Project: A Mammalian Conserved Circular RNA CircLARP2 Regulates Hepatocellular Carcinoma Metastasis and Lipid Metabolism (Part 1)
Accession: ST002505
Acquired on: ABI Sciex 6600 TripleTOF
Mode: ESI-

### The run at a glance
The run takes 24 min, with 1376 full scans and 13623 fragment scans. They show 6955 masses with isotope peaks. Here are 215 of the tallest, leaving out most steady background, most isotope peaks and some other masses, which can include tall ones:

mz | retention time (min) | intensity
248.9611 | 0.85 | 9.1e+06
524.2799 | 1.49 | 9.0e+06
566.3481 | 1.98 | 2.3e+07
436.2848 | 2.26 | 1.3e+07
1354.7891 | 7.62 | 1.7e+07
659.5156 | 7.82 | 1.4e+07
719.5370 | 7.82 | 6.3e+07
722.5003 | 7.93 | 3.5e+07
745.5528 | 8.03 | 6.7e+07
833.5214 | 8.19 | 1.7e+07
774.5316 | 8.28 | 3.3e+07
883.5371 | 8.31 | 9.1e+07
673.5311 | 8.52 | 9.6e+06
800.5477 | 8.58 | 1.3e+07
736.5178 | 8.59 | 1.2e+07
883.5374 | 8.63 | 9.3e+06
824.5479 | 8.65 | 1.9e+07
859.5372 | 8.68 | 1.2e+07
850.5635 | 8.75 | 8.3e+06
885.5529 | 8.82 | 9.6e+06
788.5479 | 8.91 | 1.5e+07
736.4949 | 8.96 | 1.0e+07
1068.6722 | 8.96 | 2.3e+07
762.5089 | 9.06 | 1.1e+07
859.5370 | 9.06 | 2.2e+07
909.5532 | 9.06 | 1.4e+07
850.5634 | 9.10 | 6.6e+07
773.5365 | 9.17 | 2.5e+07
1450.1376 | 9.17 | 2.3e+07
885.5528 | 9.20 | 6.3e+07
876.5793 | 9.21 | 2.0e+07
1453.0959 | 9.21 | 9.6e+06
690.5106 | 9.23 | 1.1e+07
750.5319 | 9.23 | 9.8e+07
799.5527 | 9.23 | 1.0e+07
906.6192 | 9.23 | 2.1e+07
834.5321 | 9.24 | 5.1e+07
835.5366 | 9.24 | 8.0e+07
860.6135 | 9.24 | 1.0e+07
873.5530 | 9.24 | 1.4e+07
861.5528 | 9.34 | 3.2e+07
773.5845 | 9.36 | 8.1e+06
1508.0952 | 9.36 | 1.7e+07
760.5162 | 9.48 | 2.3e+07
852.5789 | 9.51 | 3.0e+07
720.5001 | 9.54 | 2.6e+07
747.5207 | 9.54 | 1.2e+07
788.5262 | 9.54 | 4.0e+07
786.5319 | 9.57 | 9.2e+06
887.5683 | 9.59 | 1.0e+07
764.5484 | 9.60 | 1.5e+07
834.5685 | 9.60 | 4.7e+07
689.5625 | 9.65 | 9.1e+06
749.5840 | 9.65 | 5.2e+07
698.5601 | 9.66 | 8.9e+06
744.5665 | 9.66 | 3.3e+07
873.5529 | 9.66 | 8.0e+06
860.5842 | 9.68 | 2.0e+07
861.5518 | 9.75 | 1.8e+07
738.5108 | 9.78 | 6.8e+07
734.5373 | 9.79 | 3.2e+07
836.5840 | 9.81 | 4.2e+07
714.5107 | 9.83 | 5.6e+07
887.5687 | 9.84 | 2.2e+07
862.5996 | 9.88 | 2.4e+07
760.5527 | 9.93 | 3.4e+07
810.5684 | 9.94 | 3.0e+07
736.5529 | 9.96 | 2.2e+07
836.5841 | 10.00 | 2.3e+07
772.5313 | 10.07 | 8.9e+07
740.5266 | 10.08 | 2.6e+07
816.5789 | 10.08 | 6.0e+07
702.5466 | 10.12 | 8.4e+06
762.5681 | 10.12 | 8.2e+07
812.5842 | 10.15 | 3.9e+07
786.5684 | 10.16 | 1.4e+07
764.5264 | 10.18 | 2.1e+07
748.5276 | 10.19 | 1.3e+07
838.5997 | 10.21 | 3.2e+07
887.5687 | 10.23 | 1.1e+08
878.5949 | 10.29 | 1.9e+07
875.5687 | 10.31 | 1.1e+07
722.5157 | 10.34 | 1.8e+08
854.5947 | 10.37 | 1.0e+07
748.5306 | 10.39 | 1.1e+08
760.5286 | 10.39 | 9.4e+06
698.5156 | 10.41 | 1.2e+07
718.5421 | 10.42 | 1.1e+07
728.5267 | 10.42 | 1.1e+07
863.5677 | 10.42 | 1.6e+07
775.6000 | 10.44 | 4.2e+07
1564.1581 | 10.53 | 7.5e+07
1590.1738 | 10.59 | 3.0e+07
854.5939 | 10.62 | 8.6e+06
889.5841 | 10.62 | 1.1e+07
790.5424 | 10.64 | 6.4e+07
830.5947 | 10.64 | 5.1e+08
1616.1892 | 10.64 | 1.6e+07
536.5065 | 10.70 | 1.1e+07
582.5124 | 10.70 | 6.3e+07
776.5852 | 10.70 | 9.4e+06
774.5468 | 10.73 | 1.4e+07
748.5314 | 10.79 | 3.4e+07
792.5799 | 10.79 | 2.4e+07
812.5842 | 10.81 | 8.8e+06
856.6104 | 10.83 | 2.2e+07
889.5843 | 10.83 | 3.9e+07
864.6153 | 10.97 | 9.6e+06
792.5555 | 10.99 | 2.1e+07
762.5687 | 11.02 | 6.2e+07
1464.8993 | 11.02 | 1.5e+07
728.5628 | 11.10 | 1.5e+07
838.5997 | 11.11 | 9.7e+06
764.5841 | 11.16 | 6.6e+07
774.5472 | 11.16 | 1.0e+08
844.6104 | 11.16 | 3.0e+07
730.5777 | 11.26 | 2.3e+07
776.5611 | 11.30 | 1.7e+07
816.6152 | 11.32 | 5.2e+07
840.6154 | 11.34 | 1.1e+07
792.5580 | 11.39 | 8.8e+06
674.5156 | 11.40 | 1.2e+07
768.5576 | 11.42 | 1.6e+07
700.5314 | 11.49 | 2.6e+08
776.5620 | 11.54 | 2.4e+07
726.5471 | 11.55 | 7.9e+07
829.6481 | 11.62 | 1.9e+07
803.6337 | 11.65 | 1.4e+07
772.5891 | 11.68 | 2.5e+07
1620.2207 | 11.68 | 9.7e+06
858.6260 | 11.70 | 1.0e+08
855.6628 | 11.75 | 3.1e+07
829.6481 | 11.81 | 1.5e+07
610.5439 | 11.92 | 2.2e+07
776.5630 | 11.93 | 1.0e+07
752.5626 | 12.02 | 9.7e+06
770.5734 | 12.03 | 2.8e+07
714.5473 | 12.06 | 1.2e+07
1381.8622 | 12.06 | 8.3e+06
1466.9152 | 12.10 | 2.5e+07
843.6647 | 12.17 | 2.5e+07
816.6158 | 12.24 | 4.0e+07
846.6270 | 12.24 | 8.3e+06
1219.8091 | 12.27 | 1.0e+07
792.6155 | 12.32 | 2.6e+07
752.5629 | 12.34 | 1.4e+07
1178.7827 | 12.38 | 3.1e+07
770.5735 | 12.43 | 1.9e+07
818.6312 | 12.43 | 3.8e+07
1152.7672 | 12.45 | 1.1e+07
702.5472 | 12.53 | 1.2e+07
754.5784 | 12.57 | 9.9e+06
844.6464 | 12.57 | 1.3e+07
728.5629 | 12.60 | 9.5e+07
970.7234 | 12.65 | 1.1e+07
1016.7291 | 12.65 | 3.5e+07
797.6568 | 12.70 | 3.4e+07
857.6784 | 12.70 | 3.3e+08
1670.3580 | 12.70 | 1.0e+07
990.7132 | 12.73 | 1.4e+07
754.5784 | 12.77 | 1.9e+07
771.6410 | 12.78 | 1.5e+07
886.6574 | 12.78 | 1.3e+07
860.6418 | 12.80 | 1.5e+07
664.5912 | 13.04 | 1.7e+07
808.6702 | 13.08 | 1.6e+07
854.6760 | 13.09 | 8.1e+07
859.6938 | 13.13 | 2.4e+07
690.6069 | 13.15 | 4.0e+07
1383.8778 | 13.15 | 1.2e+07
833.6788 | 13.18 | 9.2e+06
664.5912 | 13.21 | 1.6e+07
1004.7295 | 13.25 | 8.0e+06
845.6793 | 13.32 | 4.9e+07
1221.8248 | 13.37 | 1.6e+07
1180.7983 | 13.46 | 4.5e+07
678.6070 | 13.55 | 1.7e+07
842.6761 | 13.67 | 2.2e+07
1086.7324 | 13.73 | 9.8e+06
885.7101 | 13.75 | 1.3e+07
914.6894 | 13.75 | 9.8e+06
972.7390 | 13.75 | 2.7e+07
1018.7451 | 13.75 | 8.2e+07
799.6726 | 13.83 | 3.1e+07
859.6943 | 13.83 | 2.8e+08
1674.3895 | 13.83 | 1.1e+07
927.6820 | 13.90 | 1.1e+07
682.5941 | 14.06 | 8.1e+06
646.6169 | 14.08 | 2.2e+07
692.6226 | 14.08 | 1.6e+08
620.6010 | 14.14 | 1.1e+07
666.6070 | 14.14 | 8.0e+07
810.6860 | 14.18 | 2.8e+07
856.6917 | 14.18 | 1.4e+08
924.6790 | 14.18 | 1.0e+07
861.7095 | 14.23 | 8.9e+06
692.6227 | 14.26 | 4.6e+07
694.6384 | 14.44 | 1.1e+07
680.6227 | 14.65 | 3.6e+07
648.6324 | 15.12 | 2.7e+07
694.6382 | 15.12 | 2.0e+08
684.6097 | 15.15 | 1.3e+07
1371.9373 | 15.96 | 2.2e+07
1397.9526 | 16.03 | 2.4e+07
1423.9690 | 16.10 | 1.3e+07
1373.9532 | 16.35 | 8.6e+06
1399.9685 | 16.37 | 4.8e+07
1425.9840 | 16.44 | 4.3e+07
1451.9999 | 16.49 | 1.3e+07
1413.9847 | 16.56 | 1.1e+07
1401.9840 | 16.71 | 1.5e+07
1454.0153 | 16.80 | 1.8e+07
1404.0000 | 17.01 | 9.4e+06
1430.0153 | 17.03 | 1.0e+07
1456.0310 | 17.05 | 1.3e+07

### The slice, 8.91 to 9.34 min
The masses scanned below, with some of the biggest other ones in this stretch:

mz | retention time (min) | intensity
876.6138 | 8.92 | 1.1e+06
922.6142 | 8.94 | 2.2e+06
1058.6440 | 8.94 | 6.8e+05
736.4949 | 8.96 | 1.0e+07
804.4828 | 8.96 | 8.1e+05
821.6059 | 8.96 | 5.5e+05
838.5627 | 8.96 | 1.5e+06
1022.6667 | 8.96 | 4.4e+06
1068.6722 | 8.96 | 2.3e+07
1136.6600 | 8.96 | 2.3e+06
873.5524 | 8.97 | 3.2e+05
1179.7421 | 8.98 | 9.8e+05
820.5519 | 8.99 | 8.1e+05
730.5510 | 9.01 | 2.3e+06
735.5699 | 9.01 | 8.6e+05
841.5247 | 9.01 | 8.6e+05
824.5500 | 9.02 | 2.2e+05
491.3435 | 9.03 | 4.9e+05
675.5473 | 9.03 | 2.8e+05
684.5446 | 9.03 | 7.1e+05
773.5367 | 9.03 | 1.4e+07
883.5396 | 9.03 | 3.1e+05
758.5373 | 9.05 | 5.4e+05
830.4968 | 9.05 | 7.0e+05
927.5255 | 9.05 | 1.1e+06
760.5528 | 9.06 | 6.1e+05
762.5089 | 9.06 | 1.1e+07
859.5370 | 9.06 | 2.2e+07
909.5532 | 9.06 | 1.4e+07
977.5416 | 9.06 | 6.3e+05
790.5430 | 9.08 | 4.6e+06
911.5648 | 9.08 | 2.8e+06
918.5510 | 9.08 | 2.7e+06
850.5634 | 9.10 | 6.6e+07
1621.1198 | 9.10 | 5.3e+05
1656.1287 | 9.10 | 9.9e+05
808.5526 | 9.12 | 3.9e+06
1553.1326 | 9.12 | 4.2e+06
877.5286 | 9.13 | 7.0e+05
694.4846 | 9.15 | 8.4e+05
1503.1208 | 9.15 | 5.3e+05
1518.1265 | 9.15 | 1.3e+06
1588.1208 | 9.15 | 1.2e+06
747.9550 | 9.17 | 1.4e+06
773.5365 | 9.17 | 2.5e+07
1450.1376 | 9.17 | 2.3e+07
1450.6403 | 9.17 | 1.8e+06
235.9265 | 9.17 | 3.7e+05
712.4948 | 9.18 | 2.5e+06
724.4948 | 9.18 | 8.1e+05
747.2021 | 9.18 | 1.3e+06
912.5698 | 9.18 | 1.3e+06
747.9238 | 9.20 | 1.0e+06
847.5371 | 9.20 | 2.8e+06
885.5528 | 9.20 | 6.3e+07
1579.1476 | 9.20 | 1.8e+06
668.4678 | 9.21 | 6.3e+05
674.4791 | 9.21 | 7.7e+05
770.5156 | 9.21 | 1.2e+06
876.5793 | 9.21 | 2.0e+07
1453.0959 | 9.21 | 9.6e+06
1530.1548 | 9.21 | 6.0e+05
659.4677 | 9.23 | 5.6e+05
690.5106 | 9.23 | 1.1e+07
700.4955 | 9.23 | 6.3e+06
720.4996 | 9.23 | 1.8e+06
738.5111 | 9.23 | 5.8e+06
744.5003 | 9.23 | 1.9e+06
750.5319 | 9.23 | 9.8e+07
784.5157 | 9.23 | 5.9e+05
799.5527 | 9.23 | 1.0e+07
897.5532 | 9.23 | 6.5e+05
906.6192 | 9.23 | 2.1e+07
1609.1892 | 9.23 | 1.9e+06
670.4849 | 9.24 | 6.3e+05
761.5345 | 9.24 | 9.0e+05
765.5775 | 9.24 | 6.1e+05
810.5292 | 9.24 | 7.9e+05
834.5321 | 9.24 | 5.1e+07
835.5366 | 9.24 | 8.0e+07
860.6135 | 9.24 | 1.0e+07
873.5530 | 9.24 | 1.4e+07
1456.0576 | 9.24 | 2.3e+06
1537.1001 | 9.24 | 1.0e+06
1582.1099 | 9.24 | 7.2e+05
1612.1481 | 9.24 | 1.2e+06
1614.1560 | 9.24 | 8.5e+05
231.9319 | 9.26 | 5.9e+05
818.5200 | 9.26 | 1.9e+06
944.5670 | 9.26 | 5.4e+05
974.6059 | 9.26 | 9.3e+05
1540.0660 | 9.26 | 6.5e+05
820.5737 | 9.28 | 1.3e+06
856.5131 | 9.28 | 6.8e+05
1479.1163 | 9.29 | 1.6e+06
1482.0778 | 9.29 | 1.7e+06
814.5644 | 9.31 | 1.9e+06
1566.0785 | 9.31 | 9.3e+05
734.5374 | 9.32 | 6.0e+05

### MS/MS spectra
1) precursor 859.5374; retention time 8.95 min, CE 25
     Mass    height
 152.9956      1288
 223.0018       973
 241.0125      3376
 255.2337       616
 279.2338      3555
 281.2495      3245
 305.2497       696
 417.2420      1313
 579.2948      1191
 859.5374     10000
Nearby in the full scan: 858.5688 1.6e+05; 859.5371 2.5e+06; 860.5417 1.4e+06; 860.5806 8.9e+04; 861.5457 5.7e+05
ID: PI 18:1_18:2, C45H81O13P, [M-H]-; phosphatidylinositol by its class-specific fragments.
Peak formulas, by exact mass:
- 859.5374: C45H80O13P- (precursor)
- 579.2948: C27H48O11P-
- 417.2420: C21H38O6P-
- 305.2497: C20H33O2-
- 281.2495: C18H33O2-
- 279.2338: C18H31O2-
- 255.2337: C16H31O2-
- 241.0125: C6H10O8P-
- 223.0018: C6H8O7P-
- 152.9956: C3H6O5P-

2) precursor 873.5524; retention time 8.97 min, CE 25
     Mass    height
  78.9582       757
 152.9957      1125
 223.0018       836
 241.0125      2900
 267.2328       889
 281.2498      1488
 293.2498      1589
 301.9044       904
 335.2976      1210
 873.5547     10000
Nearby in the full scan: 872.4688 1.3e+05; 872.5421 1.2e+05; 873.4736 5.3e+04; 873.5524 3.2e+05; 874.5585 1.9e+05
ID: phosphatidylinositol; PI 37:3; C46H83O13P; [M-H]-.
Peak formulas, by exact mass:
- 873.5547: C46H82O13P- (precursor)
- 293.2498: C19H33O2-
- 281.2498: C18H33O2-
- 241.0125: C6H10O8P-
- 223.0018: C6H8O7P-
- 152.9957: C3H6O5P-

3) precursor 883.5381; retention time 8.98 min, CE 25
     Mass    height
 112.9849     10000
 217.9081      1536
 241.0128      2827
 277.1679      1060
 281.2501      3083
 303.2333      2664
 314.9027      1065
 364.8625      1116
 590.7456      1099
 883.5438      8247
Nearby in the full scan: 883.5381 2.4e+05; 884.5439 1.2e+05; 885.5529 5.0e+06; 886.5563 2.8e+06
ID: phosphatidylinositol; PI 18:1_20:4; C47H81O13P; [M-H]-.
Peak formulas, by exact mass:
- 883.5438: C47H80O13P- (precursor)
- 303.2333: C20H31O2-
- 281.2501: C18H33O2-
- 241.0128: C6H10O8P-

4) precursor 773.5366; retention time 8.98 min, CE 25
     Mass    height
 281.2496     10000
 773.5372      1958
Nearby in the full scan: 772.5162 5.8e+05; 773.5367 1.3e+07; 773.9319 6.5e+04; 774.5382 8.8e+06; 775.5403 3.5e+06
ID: Likely formula C42H79O10P ([M-H]-, ion C42H78O10P-). Likely class: Glycerophospholipids.
Peak formulas, by exact mass:
- 773.5372: C42H78O10P- (precursor)
- 281.2496: C18H33O2-

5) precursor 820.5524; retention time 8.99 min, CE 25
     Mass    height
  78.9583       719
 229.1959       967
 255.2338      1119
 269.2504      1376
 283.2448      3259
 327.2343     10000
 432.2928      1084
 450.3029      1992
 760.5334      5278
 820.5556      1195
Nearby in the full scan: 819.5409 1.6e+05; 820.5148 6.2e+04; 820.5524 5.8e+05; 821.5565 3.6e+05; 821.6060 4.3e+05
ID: Ion formula probably C46H79NO9P-.
Peak formulas, by exact mass:
- 820.5556: C46H79NO9P- (precursor)
- 450.3029: C29H40NO3-
- 432.2928: C29H38NO2-
- 327.2343: C22H31O2-
- 283.2448: C21H31-
- 269.2504: C17H33O2-
- 255.2338: C16H31O2-
- 229.1959: C17H25-

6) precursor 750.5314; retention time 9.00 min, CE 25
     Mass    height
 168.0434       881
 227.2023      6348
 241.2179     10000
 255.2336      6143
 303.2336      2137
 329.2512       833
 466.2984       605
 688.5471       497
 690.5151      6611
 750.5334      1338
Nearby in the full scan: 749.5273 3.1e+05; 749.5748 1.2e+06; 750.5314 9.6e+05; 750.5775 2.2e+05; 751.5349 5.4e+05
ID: Likely formula C38H76NO8P ([M+HCOO]-, ion C39H77NO10P-). Likely class: Glycerophospholipids.
Peak formulas, by exact mass:
- 750.5334: C39H77NO10P- (precursor)
- 303.2336: C20H31O2-
- 255.2336: C16H31O2-
- 241.2179: C15H29O2-
- 227.2023: C14H27O2-
- 168.0434: C4H11NO4P-

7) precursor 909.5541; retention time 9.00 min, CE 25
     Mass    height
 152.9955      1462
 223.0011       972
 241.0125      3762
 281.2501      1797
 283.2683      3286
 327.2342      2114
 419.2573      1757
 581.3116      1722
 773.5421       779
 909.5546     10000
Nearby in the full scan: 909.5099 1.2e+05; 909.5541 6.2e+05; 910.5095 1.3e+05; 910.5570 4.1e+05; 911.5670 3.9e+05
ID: PI 40:6, C49H83O13P, [M-H]- (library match). (phosphatidylinositol).
Peak formulas, by exact mass:
- 909.5546: C49H82O13P- (precursor)
- 419.2573: C21H40O6P-
- 327.2342: C22H31O2-
- 241.0125: C6H10O8P-
- 223.0011: C6H8O7P-
- 152.9955: C3H6O5P-

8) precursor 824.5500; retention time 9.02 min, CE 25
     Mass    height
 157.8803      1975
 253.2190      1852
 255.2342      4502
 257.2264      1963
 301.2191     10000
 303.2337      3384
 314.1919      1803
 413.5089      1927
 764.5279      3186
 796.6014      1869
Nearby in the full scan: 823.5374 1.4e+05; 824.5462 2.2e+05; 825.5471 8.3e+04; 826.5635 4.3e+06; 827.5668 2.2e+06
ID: Fragments are those of a phosphatidylcholine. Mass fits PC 36:5, C44H78NO8P, as [M+HCOO]-.
Peak formulas, by exact mass:
- 764.5279: C43H75NO8P- (loss of C2H4O2)
- 314.1919: C23H24N-
- 303.2337: C20H31O2-
- 301.2191: C20H29O2-
- 255.2342: C16H31O2-
- 253.2190: C16H29O2-

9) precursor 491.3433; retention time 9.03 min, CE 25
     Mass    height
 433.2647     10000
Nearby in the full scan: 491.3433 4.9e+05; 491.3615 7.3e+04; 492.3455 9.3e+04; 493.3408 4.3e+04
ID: Ranked ion formulas (unconfirmed): C26H51O6S- 0.27.

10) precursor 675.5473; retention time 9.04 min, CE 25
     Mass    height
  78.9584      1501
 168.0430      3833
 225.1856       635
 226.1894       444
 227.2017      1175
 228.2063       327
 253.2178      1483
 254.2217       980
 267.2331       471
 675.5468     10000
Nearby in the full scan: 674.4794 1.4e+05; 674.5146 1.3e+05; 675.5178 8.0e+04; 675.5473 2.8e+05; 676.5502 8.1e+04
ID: Tentatively the lipid SM 32:0;O2 (C37H77N2O6P, [M-H]-).
Peak formulas, by exact mass:
- 675.5468: C37H76N2O6P- (precursor)
- 267.2331: C17H31O2-
- 253.2178: C16H29O2-
- 227.2017: C14H27O2-
- 168.0430: C4H11NO4P-
- 78.9584: O3P-

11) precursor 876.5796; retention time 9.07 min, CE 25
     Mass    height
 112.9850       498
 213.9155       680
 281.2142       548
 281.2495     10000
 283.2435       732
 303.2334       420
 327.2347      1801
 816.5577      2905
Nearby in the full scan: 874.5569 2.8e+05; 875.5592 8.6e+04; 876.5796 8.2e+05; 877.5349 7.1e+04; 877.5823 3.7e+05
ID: phosphatidylcholine; PC 18:1_22:6; C48H82NO8P; [M+HCOO]-.
Peak formulas, by exact mass:
- 816.5577: C47H79NO8P- (loss of C2H4O2)
- 327.2347: C22H31O2-
- 303.2334: C20H31O2-
- 283.2435: C21H31-
- 281.2495: C18H33O2-

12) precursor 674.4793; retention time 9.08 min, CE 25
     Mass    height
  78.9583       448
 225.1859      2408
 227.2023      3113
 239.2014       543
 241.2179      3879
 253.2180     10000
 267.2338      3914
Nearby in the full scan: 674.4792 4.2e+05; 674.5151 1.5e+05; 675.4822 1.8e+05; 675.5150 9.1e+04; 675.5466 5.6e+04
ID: phosphatidylethanolamine; PE 31:1; C36H70NO8P; [M-H]-.
Peak formulas, by exact mass:
- 267.2338: C17H31O2-
- 253.2180: C16H29O2-
- 241.2179: C15H29O2-
- 227.2023: C14H27O2-
- 225.1859: C14H25O2-

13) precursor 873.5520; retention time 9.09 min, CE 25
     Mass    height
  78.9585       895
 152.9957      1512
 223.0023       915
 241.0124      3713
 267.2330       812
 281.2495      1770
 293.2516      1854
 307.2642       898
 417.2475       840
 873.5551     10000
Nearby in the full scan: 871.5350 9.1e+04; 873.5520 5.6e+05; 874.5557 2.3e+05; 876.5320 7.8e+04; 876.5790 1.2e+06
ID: The fragments point to phosphatidylinositol: PI 17:1_20:2, C46H83O13P, [M-H]-.
Peak formulas, by exact mass:
- 873.5551: C46H82O13P- (precursor)
- 281.2495: C18H33O2-
- 267.2330: C17H31O2-
- 241.0124: C6H10O8P-
- 223.0023: C6H8O7P-
- 152.9957: C3H6O5P-
- 78.9585: O3P-

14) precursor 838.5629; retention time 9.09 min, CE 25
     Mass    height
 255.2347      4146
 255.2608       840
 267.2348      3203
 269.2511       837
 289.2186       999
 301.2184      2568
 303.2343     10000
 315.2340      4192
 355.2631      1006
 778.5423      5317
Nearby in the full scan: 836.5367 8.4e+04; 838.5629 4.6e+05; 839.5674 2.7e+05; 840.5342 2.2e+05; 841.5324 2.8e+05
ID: Lipid: PC 37:5 (C45H80NO8P, [M+HCOO]-).
Peak formulas, by exact mass:
- 778.5423: C44H77NO8P- (loss of C2H4O2)
- 355.2631: C17H40O5P-
- 315.2340: C21H31O2-
- 303.2343: C20H31O2-
- 301.2184: C20H29O2-
- 289.2186: C19H29O2-
- 267.2348: C17H31O2-
- 255.2347: C16H31O2-

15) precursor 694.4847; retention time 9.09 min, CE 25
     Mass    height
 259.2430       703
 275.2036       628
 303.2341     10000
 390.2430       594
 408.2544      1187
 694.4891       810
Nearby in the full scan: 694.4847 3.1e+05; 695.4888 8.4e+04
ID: Likely formula C39H70NO7P ([M-H]-, ion C39H69NO7P-). Likely class: Glycerophospholipids.
Peak formulas, by exact mass:
- 694.4891: C39H69NO7P- (precursor)
- 408.2544: C19H39NO6P-
- 390.2430: C19H37NO5P-
- 303.2341: C20H31O2-
- 259.2430: C19H31-

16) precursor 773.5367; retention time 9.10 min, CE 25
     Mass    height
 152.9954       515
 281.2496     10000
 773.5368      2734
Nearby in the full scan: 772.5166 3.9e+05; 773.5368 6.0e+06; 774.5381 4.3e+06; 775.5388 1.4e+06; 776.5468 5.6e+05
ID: Level 3: PG 18:1_18:1 | C42H79O10P | [M-H]-.
Peak formulas, by exact mass:
- 773.5368: C42H78O10P- (precursor)
- 281.2496: C18H33O2-
- 152.9954: C3H6O5P-

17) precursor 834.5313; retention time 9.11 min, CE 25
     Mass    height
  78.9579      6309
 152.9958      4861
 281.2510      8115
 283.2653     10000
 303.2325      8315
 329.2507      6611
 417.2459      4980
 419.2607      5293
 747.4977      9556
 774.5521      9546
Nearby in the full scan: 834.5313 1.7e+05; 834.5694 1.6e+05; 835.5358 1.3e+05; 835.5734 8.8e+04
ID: phosphatidylserine; PS 18:1_22:5; C46H78NO10P; [M-H]-. Double-bond positions are not determined.
Peak formulas, by exact mass:
- 747.4977: C43H72O8P- (loss of C3H5NO2)
- 419.2607: C28H35O3-
- 417.2459: C28H33O3-
- 283.2653: C18H35O2-
- 152.9958: C3H6O5P-

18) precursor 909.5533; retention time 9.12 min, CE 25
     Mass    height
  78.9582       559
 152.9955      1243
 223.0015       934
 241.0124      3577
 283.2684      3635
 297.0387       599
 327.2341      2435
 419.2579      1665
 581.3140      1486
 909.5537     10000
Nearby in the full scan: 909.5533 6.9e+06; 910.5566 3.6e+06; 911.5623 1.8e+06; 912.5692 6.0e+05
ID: The ion is C49H82O13P-. Likely class: Glycerophospholipids.
Peak formulas, by exact mass:
- 909.5537: C49H82O13P- (precursor)
- 419.2579: C21H40O6P-
- 327.2341: C22H31O2-
- 297.0387: C9H14O9P-
- 241.0124: C6H10O8P-
- 223.0015: C6H8O7P-
- 152.9955: C3H6O5P-

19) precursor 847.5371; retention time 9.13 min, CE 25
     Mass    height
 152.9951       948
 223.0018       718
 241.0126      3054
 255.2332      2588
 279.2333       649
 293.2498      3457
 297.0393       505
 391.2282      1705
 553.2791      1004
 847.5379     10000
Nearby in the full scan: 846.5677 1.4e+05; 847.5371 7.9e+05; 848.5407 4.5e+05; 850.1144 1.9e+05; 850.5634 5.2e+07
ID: phosphatidylinositol; PI 16:0_19:2; C44H81O13P; [M-H]-. Double-bond positions are not determined.
Peak formulas, by exact mass:
- 847.5379: C44H80O13P- (precursor)
- 553.2791: C25H46O11P-
- 391.2282: C26H31O3-
- 297.0393: C9H14O9P-
- 293.2498: C19H33O2-
- 279.2333: C18H31O2-
- 255.2332: C16H31O2-
- 241.0126: C6H10O8P-
- 223.0018: C6H8O7P-

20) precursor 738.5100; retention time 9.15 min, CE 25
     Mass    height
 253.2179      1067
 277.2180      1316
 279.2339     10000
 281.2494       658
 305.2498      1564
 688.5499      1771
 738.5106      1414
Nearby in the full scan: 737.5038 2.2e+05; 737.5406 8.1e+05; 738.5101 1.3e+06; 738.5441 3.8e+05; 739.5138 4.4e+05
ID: Lipid: PE 18:2_18:2 (C41H74NO8P, [M-H]-).
Peak formulas, by exact mass:
- 738.5106: C41H73NO8P- (precursor)
- 305.2498: C20H33O2-
- 281.2494: C18H33O2-
- 279.2339: C18H31O2-
- 277.2180: C18H29O2-
- 253.2179: C16H29O2-

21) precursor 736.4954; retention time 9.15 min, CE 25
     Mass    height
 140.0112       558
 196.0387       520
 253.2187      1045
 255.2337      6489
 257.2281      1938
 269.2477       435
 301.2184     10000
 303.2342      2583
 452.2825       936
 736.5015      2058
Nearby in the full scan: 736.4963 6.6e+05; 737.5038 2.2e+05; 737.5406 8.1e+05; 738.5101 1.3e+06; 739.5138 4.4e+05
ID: phosphatidylethanolamine; PE 16:0_20:5; C41H72NO8P; [M-H]-.
Peak formulas, by exact mass:
- 736.5015: C41H71NO8P- (precursor)
- 303.2342: C20H31O2-
- 301.2184: C20H29O2-
- 257.2281: C19H29-
- 255.2337: C16H31O2-
- 253.2187: C16H29O2-
- 196.0387: C5H11NO5P-

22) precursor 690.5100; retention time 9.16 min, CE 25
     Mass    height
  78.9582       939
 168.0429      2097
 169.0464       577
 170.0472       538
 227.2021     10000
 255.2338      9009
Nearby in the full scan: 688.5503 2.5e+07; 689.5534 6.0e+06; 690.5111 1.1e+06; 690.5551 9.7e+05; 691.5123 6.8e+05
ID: Likely formula C37H74NO8P ([M-H]-, ion C37H73NO8P-). Likely class: Glycerophospholipids.
Peak formulas, by exact mass:
- 255.2338: C16H31O2-
- 227.2021: C14H27O2-
- 168.0429: C4H11NO4P-

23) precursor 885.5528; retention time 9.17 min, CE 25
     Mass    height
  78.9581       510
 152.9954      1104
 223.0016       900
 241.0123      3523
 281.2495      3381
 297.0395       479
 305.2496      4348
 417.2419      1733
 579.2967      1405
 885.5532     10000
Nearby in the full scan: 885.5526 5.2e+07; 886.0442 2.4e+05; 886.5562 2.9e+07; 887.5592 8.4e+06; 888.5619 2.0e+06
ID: Level 3: PI 18:1_20:3 | C47H83O13P | [M-H]-.
Peak formulas, by exact mass:
- 885.5532: C47H82O13P- (precursor)
- 579.2967: C27H48O11P-
- 417.2419: C21H38O6P-
- 305.2496: C20H33O2-
- 297.0395: C9H14O9P-
- 281.2495: C18H33O2-
- 241.0123: C6H10O8P-
- 223.0016: C6H8O7P-
- 152.9954: C3H6O5P-

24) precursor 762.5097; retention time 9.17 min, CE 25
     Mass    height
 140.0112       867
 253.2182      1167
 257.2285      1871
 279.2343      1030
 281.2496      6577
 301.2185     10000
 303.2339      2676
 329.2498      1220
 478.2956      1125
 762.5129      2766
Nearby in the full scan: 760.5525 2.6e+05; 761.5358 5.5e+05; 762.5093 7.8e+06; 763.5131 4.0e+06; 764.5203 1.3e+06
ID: Fragments are those of a phosphatidylethanolamine. Mass fits PE 18:1_20:5, C43H74NO8P, as [M-H]-. Double-bond positions are not determined.
Peak formulas, by exact mass:
- 762.5129: C43H73NO8P- (precursor)
- 478.2956: C23H45NO7P-
- 329.2498: C22H33O2-
- 303.2339: C20H31O2-
- 301.2185: C20H29O2-
- 281.2496: C18H33O2-
- 279.2343: C18H31O2-
- 257.2285: C19H29-
- 253.2182: C16H29O2-

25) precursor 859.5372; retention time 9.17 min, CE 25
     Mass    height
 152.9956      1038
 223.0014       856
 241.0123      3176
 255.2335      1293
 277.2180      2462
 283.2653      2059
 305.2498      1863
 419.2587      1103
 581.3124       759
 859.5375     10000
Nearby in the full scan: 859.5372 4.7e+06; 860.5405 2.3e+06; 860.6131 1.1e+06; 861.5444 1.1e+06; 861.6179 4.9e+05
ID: Fragments are those of a phosphatidylinositol. Mass fits PI 36:3, C45H81O13P, as [M-H]-.
Peak formulas, by exact mass:
- 859.5375: C45H80O13P- (precursor)
- 581.3124: C27H50O11P-
- 419.2587: C21H40O6P-
- 305.2498: C20H33O2-
- 283.2653: C18H35O2-
- 277.2180: C18H29O2-
- 255.2335: C16H31O2-
- 241.0123: C6H10O8P-
- 223.0014: C6H8O7P-
- 152.9956: C3H6O5P-

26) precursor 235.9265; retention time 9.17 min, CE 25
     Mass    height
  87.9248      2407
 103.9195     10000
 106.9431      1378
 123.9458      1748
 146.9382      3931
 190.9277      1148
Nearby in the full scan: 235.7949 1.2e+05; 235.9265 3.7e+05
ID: Reads as inorganic or metal-containing ion.

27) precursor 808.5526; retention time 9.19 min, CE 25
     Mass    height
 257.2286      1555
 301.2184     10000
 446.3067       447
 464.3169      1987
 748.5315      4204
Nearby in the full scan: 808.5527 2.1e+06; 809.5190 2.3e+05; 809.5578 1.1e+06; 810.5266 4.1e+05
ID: Tentatively the lipid PC O-36:6 (C44H78NO7P, [M+HCOO]-).
Peak formulas, by exact mass:
- 748.5315: C43H75NO7P- (loss of C2H4O2)
- 464.3169: C23H47NO6P-
- 446.3067: C23H45NO5P-
- 301.2184: C20H29O2-
- 257.2286: C19H29-

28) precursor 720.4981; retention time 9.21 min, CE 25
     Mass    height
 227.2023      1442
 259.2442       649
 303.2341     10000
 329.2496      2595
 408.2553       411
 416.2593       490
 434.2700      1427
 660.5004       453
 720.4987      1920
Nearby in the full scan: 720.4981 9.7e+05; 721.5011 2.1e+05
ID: Tentatively the lipid PE O-36:6 (C41H72NO7P, [M-H]-).
Peak formulas, by exact mass:
- 720.4987: C41H71NO7P- (precursor)
- 434.2700: C21H41NO6P-
- 416.2593: C21H39NO5P-
- 329.2496: C22H33O2-
- 303.2341: C20H31O2-
- 259.2442: C19H31-
- 227.2023: C14H27O2-

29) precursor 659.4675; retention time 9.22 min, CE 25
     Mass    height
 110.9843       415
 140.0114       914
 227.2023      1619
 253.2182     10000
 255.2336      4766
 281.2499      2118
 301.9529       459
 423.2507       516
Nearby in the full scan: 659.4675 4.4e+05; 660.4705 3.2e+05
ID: Likely formula C36H69O8P ([M-H]-, ion C36H68O8P-). Likely class: Glycerophospholipids.
Possible structures for C36H69O8P [M-H]- (probability):
- CCCCC=CCCCCCCCCCC(=O)OC(COC(=O)CCCCCCCCCCCCCCC)COP(=O)(O)OC, p=29%
- other, p=71%
Peak formulas, by exact mass:
- 281.2499: C18H33O2-
- 255.2336: C16H31O2-
- 253.2182: C16H29O2-
- 227.2023: C14H27O2-

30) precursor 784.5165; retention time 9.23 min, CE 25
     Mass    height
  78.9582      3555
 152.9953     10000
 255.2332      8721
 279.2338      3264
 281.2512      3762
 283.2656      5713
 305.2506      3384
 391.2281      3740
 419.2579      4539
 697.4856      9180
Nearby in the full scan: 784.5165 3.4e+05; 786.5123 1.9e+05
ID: Appears at about the same time as scan 20, and the two masses fit one molecule, C41H74NO8P, as [M-H]- there and [M+HCOO]- here. Without that clue: phosphatidylserine; PS 36:3; C42H76NO10P; [M-H]-.
Peak formulas, by exact mass:
- 419.2579: C21H40O6P-
- 391.2281: C26H31O3-
- 283.2656: C18H35O2-
- 279.2338: C18H31O2-
- 255.2332: C16H31O2-

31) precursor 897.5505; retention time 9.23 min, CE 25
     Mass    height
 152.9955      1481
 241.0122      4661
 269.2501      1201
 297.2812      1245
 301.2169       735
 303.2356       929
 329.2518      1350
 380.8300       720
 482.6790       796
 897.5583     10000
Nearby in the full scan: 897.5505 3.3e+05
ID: Level 3: PI 19:0_20:5 | C48H83O13P | [M-H]-.
Peak formulas, by exact mass:
- 897.5583: C48H82O13P- (precursor)
- 297.2812: C19H37O2-
- 269.2501: C17H33O2-
- 241.0122: C6H10O8P-
- 152.9955: C3H6O5P-

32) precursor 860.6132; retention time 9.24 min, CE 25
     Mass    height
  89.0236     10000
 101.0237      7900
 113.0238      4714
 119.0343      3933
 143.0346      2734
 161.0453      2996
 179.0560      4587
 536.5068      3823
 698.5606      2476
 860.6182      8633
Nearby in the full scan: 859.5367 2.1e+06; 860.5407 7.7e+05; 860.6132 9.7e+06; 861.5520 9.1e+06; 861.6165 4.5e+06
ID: Ion formula probably C46H86NO13-.

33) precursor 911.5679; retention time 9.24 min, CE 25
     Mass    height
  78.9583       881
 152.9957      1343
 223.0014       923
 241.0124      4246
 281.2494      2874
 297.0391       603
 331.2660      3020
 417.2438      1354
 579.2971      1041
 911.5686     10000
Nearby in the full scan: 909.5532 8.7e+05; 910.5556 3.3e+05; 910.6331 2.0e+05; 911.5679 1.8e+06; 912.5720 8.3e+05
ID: Fragments are those of a phosphatidylinositol. Mass fits PI 18:1_22:4, C49H85O13P, as [M-H]-.
Peak formulas, by exact mass:
- 911.5686: C49H84O13P- (precursor)
- 579.2971: C27H48O11P-
- 417.2438: C28H33O3-
- 331.2660: C22H35O2-
- 297.0391: C9H14O9P-
- 281.2494: C18H33O2-
- 241.0124: C6H10O8P-
- 223.0014: C6H8O7P-
- 152.9957: C3H6O5P-

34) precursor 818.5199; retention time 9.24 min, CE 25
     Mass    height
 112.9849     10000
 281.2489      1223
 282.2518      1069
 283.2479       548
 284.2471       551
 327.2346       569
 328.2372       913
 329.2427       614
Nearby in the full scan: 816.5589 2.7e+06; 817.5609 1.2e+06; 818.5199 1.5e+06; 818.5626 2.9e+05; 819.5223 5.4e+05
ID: This mass peaks at the same time as that of scan 6, and together they fit one molecule, C38H76NO8P, as [M+HCOO]- there and [M+HCOO+HCOONa]- here. The ion is then C40H78NNaO12P-.

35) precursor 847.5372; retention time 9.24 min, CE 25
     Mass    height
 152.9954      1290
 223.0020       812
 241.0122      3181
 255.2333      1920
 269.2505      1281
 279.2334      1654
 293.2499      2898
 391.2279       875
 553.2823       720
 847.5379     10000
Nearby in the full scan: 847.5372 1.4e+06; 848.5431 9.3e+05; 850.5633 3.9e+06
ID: Level 3: PI 35:2 | C44H81O13P | [M-H]-.
Peak formulas, by exact mass:
- 847.5379: C44H80O13P- (precursor)
- 293.2499: C19H33O2-
- 279.2334: C18H31O2-
- 255.2333: C16H31O2-
- 241.0122: C6H10O8P-
- 223.0020: C6H8O7P-
- 152.9954: C3H6O5P-

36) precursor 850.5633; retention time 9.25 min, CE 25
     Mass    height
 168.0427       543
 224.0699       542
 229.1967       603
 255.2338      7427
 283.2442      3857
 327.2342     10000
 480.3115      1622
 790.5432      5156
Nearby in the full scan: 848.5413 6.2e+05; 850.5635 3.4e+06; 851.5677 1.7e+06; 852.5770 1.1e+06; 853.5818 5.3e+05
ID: Fragments are those of a phosphatidylcholine. Mass fits PC 16:0_22:6, C46H80NO8P, as [M+HCOO]-.
Peak formulas, by exact mass:
- 790.5432: C45H77NO8P- (loss of C2H4O2)
- 480.3115: C23H47NO7P-
- 327.2342: C22H31O2-
- 283.2442: C21H31-
- 255.2338: C16H31O2-
- 229.1967: C17H25-
- 224.0699: C7H15NO5P-
- 168.0427: C4H11NO4P-

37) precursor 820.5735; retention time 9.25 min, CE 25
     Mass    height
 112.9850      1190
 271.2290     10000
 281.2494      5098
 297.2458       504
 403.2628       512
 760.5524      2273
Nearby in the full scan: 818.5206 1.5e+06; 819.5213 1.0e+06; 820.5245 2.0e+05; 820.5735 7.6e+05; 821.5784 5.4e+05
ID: Tentatively the lipid PC 34:1;O (C42H82NO9P, [M+HCOO]-).
Peak formulas, by exact mass:
- 760.5524: C41H79NO9P- (loss of C2H4O2)
- 403.2628: C21H40O5P-
- 281.2494: C18H33O2-
- 271.2290: C16H31O3-

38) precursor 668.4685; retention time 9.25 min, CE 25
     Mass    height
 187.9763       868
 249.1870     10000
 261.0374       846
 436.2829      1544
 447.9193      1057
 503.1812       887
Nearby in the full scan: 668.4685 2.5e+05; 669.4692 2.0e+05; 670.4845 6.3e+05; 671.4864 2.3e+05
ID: Likely the lipid PE O-32:4 (C37H68NO7P, [M-H]-).
Peak formulas, by exact mass:
- 249.1870: C16H25O2-
- 187.9763: C5H3NO5P-

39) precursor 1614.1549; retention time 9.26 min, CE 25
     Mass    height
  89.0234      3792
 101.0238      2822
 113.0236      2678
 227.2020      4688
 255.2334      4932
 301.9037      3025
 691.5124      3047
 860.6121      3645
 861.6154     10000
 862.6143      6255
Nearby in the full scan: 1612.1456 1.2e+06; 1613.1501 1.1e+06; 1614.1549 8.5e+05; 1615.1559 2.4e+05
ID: The ion is C92H163N2O16P2-. This ion alone may not settle the call. Much of the strong signal is not assigned to this ion.

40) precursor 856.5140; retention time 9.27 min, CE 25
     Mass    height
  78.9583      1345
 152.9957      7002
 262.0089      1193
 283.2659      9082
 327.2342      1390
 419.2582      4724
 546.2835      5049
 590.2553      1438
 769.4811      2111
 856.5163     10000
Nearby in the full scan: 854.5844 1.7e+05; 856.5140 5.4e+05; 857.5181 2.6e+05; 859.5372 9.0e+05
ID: Ion formula probably C48H75NO10P-. Likely class: Glycerophospholipids.
Peak formulas, by exact mass:
- 856.5163: C48H75NO10P- (precursor)
- 590.2553: C30H41NO9P-
- 419.2582: C21H40O6P-
- 327.2342: C22H31O2-
- 283.2659: C18H35O2-
- 152.9957: C3H6O5P-

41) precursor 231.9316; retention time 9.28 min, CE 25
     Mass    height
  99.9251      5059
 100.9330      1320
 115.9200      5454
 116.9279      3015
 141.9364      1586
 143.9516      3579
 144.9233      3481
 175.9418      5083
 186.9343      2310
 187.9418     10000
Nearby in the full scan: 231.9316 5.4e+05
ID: Reads as inorganic or metal-containing ion.

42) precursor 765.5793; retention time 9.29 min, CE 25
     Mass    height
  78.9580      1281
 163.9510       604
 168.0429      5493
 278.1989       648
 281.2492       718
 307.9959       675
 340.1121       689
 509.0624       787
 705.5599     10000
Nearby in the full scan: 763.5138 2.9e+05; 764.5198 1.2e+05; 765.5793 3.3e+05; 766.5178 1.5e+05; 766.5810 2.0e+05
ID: Ion formula probably C40H82N2O9P-.

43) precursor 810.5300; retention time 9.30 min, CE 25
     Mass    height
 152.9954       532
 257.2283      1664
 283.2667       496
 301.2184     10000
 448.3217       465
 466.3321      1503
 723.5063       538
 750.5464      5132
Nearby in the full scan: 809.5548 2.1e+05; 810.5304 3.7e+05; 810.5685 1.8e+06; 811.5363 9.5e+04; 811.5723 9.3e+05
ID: Ion formula probably C42H78NNaO10P-. This ion alone may not settle the call. The spectrum may be mixed.
Peak formulas, by exact mass:
- 448.3217: C23H47NO5P-
- 301.2184: C20H29O2-
- 257.2283: C19H29-

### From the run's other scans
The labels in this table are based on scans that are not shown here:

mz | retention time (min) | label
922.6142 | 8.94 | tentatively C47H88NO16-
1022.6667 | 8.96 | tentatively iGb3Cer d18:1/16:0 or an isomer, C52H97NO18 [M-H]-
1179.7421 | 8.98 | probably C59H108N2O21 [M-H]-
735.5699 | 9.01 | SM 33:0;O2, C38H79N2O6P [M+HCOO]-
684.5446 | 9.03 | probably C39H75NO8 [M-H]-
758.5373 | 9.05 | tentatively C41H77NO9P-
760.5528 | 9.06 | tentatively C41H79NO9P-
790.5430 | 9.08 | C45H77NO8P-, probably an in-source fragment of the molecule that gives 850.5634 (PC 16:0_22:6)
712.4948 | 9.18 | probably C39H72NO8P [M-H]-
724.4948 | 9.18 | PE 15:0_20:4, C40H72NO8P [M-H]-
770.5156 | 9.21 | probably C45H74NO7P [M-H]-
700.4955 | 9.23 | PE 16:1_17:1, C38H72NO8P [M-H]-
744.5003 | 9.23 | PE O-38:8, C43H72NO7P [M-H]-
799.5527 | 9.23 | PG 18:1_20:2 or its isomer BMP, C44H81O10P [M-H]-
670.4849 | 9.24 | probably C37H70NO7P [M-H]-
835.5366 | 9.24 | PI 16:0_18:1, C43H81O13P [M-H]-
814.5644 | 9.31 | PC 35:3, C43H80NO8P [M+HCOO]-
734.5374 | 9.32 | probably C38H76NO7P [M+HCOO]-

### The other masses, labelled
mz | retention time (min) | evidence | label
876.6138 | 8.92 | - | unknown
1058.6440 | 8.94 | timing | probably [M+Cl]- of the molecule that gives 1022.6667 (tentatively iGb3Cer d18:1/16:0 or an isomer)
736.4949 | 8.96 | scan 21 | PE 16:0_20:5, C41H72NO8P [M-H]-
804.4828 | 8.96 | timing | probably [M-H+HCOONa]- of the molecule that gives 736.4949 (PE 16:0_20:5)
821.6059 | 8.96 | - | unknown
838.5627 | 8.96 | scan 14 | PC 37:5, C45H80NO8P [M+HCOO]-
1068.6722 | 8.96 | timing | probably [M+HCOO]- of the molecule that gives 1022.6667 (tentatively iGb3Cer d18:1/16:0 or an isomer)
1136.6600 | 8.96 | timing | probably [M+CF3COO]- of the molecule that gives 1022.6667 (tentatively iGb3Cer d18:1/16:0 or an isomer)
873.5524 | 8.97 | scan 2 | PI 37:3, C46H83O13P [M-H]-
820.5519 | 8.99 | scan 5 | tentatively C46H79NO9P-
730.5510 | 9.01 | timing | probably [M+HCOO]- of the molecule that gives 684.5446 (C39H75NO8)
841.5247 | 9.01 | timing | probably [M-H+HCOONa]- of the molecule that gives 773.5367 (C42H79O10P)
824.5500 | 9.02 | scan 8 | PC 36:5, C44H78NO8P [M+HCOO]-
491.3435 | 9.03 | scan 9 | unknown
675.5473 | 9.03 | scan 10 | tentatively SM 32:0;O2, C37H77N2O6P [M-H]-
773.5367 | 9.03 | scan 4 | probably C42H79O10P [M-H]-
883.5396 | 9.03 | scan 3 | PI 18:1_20:4, C47H81O13P [M-H]-
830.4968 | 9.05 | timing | probably [M-H+HCOONa]- of the molecule that gives 762.5089 (PE 18:1_20:5)
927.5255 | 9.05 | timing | probably [M-H+HCOONa]- of the molecule that gives 859.5370 (PI 18:1_18:2)
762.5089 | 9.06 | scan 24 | PE 18:1_20:5, C43H74NO8P [M-H]-
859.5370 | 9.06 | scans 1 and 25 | PI 18:1_18:2, C45H81O13P [M-H]-
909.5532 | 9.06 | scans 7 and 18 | putatively PI 40:6, C49H83O13P [M-H]-
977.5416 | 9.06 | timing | probably [M-H+HCOONa]- of the molecule that gives 909.5532 (putatively PI 40:6)
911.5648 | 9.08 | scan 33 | PI 18:1_22:4, C49H85O13P [M-H]-
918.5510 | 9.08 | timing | probably [M+HCOO+HCOONa]- of the molecule that gives 850.5634 (PC 16:0_22:6)
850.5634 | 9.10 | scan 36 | PC 16:0_22:6, C46H80NO8P [M+HCOO]-
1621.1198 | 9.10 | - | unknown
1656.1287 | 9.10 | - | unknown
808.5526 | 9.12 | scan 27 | tentatively PC O-36:6, C44H78NO7P [M+HCOO]-
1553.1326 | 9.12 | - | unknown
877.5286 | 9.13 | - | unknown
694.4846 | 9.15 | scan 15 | probably C39H70NO7P [M-H]-
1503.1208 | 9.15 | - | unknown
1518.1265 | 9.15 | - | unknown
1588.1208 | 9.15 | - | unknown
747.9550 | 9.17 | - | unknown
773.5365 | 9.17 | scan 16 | PG 18:1_18:1 or its isomer BMP, C42H79O10P [M-H]-
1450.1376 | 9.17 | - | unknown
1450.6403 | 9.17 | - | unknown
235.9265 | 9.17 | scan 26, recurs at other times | probably an inorganic or metal-containing ion (perhaps background, or a peak's tail)
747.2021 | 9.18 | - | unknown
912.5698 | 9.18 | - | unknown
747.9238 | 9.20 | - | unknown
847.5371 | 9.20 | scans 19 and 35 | PI 16:0_19:2, C44H81O13P [M-H]-
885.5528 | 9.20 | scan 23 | PI 18:1_20:3, C47H83O13P [M-H]-
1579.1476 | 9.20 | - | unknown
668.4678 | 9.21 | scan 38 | likely PE O-32:4, C37H68NO7P [M-H]-
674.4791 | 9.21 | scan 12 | PE 31:1, C36H70NO8P [M-H]-
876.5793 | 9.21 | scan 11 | PC 18:1_22:6, C48H82NO8P [M+HCOO]-
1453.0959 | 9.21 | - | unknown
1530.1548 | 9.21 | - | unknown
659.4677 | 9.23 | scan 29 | probably C36H69O8P [M-H]-
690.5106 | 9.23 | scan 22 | probably C37H74NO8P [M-H]-
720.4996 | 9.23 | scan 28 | tentatively PE O-36:6, C41H72NO7P [M-H]-
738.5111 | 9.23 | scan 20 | PE 18:2_18:2, C41H74NO8P [M-H]-
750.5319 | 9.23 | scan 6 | probably C38H76NO8P [M+HCOO]-
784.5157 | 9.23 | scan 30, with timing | PS 36:3, C42H76NO10P [M-H]-, though it may just be [M+HCOO]- of the molecule that gives 738.5111 (PE 18:2_18:2)
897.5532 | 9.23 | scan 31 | PI 19:0_20:5, C48H83O13P [M-H]-
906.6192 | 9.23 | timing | probably [M+HCOO]- of the molecule that gives 860.6135 (tentatively C46H87NO13)
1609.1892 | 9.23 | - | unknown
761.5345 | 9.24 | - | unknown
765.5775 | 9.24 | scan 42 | tentatively C40H82N2O9P-
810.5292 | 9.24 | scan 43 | tentatively C42H78NNaO10P- (the spectrum may be mixed)
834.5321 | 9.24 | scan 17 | PS 18:1_22:5, C46H78NO10P [M-H]-
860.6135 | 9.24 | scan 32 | tentatively C46H86NO13-, which with 906.6192 and 974.6059 fits [M-H]- of C46H87NO13
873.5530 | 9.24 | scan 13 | PI 17:1_20:2, C46H83O13P [M-H]-
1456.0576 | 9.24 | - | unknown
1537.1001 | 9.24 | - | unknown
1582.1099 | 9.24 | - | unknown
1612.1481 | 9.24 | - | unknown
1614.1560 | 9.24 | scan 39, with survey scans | probably an isotope peak of 1612.1481, and not the ion that its scan alone suggests
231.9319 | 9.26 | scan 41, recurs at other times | probably an inorganic or metal-containing ion (perhaps background, or a peak's tail)
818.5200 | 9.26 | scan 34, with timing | probably [M+HCOO+HCOONa]- of the molecule that gives 750.5319 (C38H76NO8P)
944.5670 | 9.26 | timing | probably [M+HCOO+HCOONa]- of the molecule that gives 876.5793 (PC 18:1_22:6)
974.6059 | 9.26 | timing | probably [M+CF3COO]- of the molecule that gives 860.6135 (tentatively C46H87NO13)
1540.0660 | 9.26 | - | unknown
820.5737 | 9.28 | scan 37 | tentatively PC 34:1;O, C42H82NO9P [M+HCOO]-
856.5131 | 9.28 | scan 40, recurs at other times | tentatively C48H75NO10P- (perhaps background, or a peak's tail)
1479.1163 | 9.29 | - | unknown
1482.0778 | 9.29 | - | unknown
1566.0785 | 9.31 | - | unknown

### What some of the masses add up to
- At 8.96 min, 2 masses probably come from one molecule, PE 16:0_20:5 (C41H72NO8P): 736.4949 [M-H]- and 804.4828 [M-H+HCOONa]-.
- At 8.96 min, 4 masses probably come from one molecule, tentatively iGb3Cer d18:1/16:0 or an isomer (C52H97NO18): 1022.6667 [M-H]-, 1068.6722 [M+HCOO]-, 1058.6440 [M+Cl]- and 1136.6600 [M+CF3COO]-.
- At 9.03 min, 2 masses probably come from one molecule, C42H79O10P: 773.5367 [M-H]- and 841.5247 [M-H+HCOONa]-.
- At 9.03 min, 2 masses probably come from one molecule, C39H75NO8: 684.5446 [M-H]- and 730.5510 [M+HCOO]-.
- At 9.06 min, 2 masses probably come from one molecule, PI 18:1_18:2 (C45H81O13P): 859.5370 [M-H]- and 927.5255 [M-H+HCOONa]-.
- At 9.06 min, 2 masses probably come from one molecule, putatively PI 40:6 (C49H83O13P): 909.5532 [M-H]- and 977.5416 [M-H+HCOONa]-.
- At 9.06 min, 2 masses probably come from one molecule, PE 18:1_20:5 (C43H74NO8P): 762.5089 [M-H]- and 830.4968 [M-H+HCOONa]-.
- At 9.10 min, 3 masses probably come from one molecule, PC 16:0_22:6 (C46H80NO8P): 850.5634 [M+HCOO]-, 918.5510 [M+HCOO+HCOONa]- and 790.5430 fragment.
- At 9.21 min, 2 masses probably come from one molecule, PC 18:1_22:6 (C48H82NO8P): 876.5793 [M+HCOO]- and 944.5670 [M+HCOO+HCOONa]-.
- At 9.23 min, 2 masses probably come from one molecule, C38H76NO8P: 750.5319 [M+HCOO]- and 818.5200 [M+HCOO+HCOONa]-.
- At 9.24 min, 3 masses probably come from one molecule, C46H87NO13: 860.6135 [M-H]-, 906.6192 [M+HCOO]- and 974.6059 [M+CF3COO]-.